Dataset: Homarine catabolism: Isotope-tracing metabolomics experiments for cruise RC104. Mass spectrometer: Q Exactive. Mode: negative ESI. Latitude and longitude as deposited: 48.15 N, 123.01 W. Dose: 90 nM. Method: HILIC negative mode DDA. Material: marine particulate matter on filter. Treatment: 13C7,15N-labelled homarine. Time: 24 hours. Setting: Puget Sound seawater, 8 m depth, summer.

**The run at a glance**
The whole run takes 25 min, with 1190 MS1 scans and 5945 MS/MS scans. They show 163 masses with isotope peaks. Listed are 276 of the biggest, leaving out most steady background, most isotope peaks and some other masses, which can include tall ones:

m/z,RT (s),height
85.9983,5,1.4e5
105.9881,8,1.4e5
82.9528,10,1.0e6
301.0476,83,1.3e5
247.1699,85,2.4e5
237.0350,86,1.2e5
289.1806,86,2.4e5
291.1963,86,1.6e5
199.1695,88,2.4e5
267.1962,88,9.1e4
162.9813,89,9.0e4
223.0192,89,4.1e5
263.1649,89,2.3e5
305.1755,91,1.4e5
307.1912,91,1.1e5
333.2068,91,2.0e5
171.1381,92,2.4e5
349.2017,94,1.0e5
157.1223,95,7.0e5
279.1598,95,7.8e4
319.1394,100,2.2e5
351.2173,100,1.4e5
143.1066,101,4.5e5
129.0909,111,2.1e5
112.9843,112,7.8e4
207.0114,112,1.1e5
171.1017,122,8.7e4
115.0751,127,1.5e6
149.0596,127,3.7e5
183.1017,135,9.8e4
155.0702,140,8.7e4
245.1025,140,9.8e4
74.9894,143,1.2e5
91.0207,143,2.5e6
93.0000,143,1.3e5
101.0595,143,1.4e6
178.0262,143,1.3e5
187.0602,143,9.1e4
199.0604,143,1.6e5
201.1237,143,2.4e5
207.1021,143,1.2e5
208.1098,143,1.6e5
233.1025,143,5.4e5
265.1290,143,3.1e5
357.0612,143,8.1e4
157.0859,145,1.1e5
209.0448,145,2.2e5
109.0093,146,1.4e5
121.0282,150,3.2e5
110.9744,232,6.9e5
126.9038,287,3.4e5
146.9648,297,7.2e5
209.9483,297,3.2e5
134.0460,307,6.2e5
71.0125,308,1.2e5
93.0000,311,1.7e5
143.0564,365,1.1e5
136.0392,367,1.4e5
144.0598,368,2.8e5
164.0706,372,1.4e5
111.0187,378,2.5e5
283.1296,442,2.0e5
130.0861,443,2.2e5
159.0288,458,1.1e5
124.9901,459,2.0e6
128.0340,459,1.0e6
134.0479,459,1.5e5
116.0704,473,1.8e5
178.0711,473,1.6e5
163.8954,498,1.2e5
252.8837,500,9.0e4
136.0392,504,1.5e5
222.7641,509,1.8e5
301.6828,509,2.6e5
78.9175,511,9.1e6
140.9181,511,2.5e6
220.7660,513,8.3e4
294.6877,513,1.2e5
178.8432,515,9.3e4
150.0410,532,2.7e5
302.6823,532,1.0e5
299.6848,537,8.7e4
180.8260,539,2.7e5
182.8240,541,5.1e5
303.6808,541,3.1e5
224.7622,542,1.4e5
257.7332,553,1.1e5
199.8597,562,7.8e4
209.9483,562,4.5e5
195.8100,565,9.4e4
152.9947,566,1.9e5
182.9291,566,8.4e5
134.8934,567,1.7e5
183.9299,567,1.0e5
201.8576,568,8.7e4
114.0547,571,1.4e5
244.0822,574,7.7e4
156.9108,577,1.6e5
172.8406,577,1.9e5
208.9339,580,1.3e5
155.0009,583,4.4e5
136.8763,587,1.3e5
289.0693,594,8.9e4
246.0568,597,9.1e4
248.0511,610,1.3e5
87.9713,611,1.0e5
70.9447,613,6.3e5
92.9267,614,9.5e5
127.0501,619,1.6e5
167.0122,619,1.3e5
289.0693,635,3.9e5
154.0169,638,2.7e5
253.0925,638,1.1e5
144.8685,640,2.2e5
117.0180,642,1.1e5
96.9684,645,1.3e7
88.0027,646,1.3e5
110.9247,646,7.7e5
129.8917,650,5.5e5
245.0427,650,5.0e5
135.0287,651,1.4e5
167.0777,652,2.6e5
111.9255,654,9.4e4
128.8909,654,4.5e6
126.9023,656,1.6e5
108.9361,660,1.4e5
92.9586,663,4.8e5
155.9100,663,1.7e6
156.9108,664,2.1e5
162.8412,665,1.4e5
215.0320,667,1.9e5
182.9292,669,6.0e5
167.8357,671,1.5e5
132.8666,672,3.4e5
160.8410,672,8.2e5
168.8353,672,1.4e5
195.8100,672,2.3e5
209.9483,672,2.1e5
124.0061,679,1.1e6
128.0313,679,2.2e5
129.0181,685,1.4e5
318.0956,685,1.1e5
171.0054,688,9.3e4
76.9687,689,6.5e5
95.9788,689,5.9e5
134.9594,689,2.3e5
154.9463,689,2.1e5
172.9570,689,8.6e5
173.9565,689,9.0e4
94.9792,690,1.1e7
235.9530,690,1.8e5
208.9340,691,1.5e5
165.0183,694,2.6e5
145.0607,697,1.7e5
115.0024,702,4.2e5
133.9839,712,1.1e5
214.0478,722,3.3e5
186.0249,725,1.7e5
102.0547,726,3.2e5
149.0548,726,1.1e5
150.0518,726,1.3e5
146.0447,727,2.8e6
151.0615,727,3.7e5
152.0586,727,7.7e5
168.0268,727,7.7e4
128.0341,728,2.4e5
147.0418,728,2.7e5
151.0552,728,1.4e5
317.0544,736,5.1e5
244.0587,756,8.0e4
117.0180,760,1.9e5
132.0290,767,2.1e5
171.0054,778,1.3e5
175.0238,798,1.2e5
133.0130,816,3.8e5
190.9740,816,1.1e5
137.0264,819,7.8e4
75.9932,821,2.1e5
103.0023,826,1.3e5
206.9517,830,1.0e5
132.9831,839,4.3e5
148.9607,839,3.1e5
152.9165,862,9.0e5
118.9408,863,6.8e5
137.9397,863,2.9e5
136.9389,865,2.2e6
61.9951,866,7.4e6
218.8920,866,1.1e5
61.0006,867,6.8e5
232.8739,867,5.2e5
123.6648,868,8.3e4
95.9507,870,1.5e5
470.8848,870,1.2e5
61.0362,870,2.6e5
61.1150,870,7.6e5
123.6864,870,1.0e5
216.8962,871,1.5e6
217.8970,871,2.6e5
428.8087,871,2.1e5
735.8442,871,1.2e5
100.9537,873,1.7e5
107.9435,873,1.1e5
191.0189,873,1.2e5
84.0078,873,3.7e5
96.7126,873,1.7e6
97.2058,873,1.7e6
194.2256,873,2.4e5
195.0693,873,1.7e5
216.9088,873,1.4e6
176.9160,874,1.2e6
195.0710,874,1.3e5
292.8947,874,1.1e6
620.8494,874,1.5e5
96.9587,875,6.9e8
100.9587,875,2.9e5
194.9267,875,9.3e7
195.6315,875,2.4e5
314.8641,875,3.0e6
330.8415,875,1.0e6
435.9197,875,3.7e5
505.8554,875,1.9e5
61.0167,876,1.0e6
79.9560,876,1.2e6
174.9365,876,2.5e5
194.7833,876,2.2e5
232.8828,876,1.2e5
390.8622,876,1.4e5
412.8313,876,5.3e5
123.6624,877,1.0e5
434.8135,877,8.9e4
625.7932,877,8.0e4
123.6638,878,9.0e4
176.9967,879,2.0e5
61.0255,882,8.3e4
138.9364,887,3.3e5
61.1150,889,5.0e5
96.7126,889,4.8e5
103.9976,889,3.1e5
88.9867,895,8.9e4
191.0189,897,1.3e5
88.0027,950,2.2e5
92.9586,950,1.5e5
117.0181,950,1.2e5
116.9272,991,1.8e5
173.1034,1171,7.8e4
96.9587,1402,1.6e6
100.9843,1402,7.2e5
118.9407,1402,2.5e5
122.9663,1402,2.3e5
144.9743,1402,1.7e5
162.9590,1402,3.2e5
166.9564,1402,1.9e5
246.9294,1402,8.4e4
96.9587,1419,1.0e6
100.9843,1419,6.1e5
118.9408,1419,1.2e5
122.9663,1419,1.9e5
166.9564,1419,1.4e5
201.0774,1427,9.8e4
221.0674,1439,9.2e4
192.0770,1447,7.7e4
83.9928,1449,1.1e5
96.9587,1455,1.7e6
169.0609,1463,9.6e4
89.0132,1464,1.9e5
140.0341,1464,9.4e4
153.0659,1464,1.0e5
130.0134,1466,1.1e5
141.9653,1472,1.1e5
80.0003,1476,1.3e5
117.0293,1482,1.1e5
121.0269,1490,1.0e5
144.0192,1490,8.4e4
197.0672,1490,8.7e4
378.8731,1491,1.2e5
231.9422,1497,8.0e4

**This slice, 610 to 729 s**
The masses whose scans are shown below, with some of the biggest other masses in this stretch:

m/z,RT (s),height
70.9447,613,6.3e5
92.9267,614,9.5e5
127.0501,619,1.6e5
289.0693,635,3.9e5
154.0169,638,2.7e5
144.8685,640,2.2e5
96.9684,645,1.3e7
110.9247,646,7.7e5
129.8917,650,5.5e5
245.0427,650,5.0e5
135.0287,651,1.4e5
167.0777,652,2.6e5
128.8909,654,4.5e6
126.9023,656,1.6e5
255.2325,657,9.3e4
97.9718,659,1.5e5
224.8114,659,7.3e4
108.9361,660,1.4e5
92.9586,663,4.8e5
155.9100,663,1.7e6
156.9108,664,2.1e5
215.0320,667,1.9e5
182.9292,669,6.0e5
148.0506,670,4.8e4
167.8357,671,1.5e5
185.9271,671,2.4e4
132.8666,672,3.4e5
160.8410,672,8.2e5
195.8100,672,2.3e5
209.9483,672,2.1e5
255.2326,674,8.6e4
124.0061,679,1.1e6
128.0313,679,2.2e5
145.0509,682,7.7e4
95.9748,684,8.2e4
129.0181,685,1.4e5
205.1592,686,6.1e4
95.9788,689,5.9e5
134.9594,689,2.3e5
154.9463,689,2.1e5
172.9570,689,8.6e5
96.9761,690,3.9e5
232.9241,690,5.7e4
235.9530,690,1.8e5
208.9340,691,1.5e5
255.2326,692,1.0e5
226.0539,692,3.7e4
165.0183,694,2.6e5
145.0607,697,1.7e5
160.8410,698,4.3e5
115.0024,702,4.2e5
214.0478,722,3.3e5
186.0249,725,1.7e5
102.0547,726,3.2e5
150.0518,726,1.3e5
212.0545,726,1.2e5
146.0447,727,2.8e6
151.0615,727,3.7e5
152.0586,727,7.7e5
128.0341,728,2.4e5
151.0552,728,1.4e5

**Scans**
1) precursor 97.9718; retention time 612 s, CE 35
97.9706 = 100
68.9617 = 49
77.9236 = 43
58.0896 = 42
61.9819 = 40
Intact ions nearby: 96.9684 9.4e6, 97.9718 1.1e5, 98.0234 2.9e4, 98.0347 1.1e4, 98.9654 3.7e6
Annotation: Likely inorganic or metal-containing ion.

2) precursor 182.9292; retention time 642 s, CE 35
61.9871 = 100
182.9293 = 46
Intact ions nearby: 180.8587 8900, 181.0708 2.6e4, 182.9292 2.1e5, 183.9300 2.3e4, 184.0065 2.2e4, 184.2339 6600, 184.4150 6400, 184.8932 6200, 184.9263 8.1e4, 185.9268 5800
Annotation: Likely inorganic or metal-containing ion. A better scan would help confirm this.

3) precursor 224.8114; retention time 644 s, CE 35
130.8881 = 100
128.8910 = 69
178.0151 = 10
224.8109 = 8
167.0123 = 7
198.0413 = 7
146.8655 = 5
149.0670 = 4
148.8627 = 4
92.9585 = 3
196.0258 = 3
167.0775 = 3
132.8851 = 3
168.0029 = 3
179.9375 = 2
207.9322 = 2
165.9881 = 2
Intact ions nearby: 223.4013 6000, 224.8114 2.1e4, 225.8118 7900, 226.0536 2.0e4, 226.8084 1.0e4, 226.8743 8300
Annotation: Likely inorganic or metal-containing ion.

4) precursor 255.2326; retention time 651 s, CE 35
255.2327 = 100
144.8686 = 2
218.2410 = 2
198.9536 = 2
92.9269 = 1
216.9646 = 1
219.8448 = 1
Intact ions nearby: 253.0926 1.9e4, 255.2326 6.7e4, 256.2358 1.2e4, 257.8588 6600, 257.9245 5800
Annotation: Tentative composition C16H31O2-.

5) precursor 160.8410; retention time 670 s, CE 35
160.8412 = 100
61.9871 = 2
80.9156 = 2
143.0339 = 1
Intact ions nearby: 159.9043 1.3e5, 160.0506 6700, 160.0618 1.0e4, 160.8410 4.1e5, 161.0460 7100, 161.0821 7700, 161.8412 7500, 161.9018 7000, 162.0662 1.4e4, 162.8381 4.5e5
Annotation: Likely inorganic or metal-containing ion.

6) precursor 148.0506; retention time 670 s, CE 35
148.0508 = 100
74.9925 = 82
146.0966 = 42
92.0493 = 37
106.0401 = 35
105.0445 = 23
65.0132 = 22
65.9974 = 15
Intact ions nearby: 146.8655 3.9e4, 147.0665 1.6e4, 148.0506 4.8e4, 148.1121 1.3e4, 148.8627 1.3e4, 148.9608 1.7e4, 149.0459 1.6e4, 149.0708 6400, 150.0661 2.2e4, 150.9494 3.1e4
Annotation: Mass differences fit C2H2O to 106.0401, HNCO to 105.0445.

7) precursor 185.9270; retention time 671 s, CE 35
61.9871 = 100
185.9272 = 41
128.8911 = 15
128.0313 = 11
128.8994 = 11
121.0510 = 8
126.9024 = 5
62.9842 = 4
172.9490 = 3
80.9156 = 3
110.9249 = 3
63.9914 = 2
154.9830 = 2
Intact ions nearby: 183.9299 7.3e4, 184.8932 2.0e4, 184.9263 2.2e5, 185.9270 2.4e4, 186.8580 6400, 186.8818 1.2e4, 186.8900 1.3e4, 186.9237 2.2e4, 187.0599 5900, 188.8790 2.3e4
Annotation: Likely inorganic or metal-containing ion.

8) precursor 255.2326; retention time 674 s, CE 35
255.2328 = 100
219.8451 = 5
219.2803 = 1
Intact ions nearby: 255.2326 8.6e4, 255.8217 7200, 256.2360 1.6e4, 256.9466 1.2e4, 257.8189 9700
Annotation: Composition C16H31O2-; not identified further. A better scan would help confirm this.

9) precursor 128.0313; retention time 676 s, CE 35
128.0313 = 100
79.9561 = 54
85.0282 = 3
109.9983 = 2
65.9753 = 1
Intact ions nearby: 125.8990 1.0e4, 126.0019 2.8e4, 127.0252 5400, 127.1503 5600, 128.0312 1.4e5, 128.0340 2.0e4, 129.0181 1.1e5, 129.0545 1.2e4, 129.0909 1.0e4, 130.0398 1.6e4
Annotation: Likely inorganic or metal-containing ion.

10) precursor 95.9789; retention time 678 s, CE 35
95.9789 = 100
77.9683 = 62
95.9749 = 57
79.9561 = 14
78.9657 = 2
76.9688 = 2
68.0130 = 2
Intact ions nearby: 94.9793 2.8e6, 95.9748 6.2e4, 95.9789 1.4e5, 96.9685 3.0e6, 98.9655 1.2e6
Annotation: Likely inorganic or metal-containing ion.

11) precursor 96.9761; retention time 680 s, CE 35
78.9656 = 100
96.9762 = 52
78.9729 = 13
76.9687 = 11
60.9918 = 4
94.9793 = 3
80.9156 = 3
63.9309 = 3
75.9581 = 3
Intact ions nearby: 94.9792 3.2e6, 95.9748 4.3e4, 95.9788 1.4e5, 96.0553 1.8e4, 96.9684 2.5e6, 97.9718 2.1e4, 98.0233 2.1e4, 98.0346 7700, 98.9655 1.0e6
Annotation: Likely inorganic or metal-containing ion. The spectrum may be mixed.

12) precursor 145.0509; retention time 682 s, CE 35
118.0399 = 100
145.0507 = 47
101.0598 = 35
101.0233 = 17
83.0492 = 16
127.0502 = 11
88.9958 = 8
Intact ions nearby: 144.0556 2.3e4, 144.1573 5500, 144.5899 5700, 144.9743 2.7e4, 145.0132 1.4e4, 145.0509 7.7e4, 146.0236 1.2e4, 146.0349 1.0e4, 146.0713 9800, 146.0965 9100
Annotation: Tentative composition C6H9O4-. A better scan would help confirm this.

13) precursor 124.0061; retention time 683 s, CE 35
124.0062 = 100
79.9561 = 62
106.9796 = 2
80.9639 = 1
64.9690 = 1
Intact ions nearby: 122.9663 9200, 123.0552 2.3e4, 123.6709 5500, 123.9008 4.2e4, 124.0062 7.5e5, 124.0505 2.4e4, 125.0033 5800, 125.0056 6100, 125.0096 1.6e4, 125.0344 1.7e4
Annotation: Likely inorganic or metal-containing ion.

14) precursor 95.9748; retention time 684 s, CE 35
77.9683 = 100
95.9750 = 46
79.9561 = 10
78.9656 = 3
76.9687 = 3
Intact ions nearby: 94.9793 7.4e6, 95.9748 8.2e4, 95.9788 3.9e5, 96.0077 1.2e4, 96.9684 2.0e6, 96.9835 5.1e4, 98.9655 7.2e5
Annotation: Likely inorganic or metal-containing ion. The spectrum may be mixed.

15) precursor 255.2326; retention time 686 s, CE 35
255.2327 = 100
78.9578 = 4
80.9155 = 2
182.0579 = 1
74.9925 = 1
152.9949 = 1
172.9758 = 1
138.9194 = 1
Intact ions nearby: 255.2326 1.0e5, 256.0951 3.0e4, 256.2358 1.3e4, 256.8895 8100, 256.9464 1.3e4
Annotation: Tentative composition C16H31O2-.

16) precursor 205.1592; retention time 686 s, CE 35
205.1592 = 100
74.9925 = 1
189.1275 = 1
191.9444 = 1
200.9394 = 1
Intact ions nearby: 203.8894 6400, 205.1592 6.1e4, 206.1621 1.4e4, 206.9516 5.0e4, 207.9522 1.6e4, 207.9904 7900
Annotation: Tentative composition C14H21O-. A better scan would help confirm this.

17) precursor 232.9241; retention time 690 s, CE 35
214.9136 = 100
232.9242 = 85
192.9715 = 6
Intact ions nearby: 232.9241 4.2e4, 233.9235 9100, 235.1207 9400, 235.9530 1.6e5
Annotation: Likely inorganic or metal-containing ion. A better scan would help confirm this.

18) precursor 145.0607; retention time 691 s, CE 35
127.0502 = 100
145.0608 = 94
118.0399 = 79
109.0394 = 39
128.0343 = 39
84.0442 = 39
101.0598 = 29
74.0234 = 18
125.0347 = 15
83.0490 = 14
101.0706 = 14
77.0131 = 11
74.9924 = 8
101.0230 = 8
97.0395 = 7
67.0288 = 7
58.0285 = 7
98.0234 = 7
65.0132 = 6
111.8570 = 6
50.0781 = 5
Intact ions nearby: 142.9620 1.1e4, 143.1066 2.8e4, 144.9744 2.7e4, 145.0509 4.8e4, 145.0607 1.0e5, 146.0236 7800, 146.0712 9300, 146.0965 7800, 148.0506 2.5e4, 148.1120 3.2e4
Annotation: Mass differences fit NH3 to 128.0343, H2O to 127.0502, 2 H2O to 109.0394, CO2 to 101.0706.

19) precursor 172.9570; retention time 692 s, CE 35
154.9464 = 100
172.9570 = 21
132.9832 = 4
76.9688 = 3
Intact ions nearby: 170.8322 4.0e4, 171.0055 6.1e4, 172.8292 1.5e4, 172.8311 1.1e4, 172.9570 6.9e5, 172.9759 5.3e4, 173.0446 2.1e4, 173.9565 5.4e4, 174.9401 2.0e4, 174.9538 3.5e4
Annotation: Likely inorganic or metal-containing ion.

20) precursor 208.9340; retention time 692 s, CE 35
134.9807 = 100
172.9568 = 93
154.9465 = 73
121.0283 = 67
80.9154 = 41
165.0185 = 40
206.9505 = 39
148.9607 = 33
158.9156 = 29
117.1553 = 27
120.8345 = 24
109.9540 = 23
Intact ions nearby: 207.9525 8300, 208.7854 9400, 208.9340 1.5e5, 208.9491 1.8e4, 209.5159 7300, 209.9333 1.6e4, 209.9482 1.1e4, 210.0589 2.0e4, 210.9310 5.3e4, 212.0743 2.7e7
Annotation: Likely inorganic or metal-containing ion.

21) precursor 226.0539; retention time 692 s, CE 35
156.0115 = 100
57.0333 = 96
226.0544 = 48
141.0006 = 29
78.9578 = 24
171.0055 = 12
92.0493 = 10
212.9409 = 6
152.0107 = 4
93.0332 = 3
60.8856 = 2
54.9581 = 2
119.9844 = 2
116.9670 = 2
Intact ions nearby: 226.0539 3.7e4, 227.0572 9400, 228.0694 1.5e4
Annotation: Ion C10H12NO3S-, likely [M-H]- of C10H13NO3S; structure open.

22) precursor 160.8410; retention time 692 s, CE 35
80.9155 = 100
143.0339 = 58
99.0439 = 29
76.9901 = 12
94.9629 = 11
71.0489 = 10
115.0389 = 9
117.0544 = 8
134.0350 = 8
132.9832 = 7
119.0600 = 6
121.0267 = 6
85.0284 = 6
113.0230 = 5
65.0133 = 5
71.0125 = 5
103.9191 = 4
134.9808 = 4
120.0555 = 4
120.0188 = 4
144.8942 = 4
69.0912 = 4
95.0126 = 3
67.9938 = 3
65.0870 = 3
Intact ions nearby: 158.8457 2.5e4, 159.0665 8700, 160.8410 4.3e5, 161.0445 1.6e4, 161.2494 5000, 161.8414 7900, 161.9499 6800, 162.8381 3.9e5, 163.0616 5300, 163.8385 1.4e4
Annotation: Likely inorganic or metal-containing ion. A better scan would help confirm this.

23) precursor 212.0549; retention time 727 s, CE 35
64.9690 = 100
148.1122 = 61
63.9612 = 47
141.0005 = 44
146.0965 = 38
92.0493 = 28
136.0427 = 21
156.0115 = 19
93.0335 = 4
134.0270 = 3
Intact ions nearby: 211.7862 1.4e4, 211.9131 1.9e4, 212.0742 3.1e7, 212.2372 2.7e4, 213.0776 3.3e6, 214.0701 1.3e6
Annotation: Tentative composition C9H10NO5-. This spectrum alone may not be enough to confirm it. The spectrum may be mixed.

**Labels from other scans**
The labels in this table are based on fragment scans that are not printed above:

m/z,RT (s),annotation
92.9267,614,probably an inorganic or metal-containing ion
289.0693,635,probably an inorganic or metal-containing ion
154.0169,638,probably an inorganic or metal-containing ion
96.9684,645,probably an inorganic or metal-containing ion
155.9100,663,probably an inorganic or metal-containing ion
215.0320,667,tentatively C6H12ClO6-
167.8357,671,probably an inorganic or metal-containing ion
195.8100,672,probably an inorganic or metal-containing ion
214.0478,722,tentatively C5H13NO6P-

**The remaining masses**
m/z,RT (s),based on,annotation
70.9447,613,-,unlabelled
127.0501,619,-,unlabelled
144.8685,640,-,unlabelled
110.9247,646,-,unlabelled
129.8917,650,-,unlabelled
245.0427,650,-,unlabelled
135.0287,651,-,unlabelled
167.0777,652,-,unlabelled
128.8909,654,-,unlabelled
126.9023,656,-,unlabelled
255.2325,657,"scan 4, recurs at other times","tentatively C16H31O2- (perhaps background, or a peak's tail)"
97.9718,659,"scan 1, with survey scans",probably an isotope peak of 96.9684
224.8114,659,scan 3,probably an inorganic or metal-containing ion
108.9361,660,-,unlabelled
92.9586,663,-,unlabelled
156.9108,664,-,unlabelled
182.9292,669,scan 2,probably an inorganic or metal-containing ion
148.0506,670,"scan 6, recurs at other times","unlabelled (perhaps background, or a peak's tail)"
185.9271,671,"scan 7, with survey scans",probably an isotope peak of 183.9300
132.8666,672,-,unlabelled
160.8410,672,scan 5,probably an inorganic or metal-containing ion
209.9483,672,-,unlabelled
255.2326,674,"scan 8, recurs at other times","probably C16H31O2- (perhaps background, or a peak's tail)"
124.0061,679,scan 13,probably an inorganic or metal-containing ion
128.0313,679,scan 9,probably an inorganic or metal-containing ion
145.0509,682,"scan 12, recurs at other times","tentatively C6H9O4- (perhaps background, or a peak's tail)"
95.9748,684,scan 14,probably an inorganic or metal-containing ion
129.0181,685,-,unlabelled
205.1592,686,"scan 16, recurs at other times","tentatively C14H21O- (perhaps background, or a peak's tail)"
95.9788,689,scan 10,probably an inorganic or metal-containing ion
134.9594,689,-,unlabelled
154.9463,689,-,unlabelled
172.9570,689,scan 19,probably an inorganic or metal-containing ion
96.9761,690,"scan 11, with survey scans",probably an isotope peak of 94.9792
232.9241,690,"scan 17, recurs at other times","probably an inorganic or metal-containing ion (perhaps background, or a peak's tail)"
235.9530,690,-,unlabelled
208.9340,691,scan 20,probably an inorganic or metal-containing ion
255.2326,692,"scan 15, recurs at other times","tentatively C16H31O2- (perhaps background, or a peak's tail)"
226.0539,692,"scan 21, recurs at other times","probably C10H13NO3S [M-H]- (perhaps background, or a peak's tail)"
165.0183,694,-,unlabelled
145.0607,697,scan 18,unlabelled
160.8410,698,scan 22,probably an inorganic or metal-containing ion
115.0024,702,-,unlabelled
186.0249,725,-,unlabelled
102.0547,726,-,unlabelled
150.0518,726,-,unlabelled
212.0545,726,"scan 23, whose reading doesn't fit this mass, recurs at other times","unlabelled (perhaps background, or a peak's tail)"
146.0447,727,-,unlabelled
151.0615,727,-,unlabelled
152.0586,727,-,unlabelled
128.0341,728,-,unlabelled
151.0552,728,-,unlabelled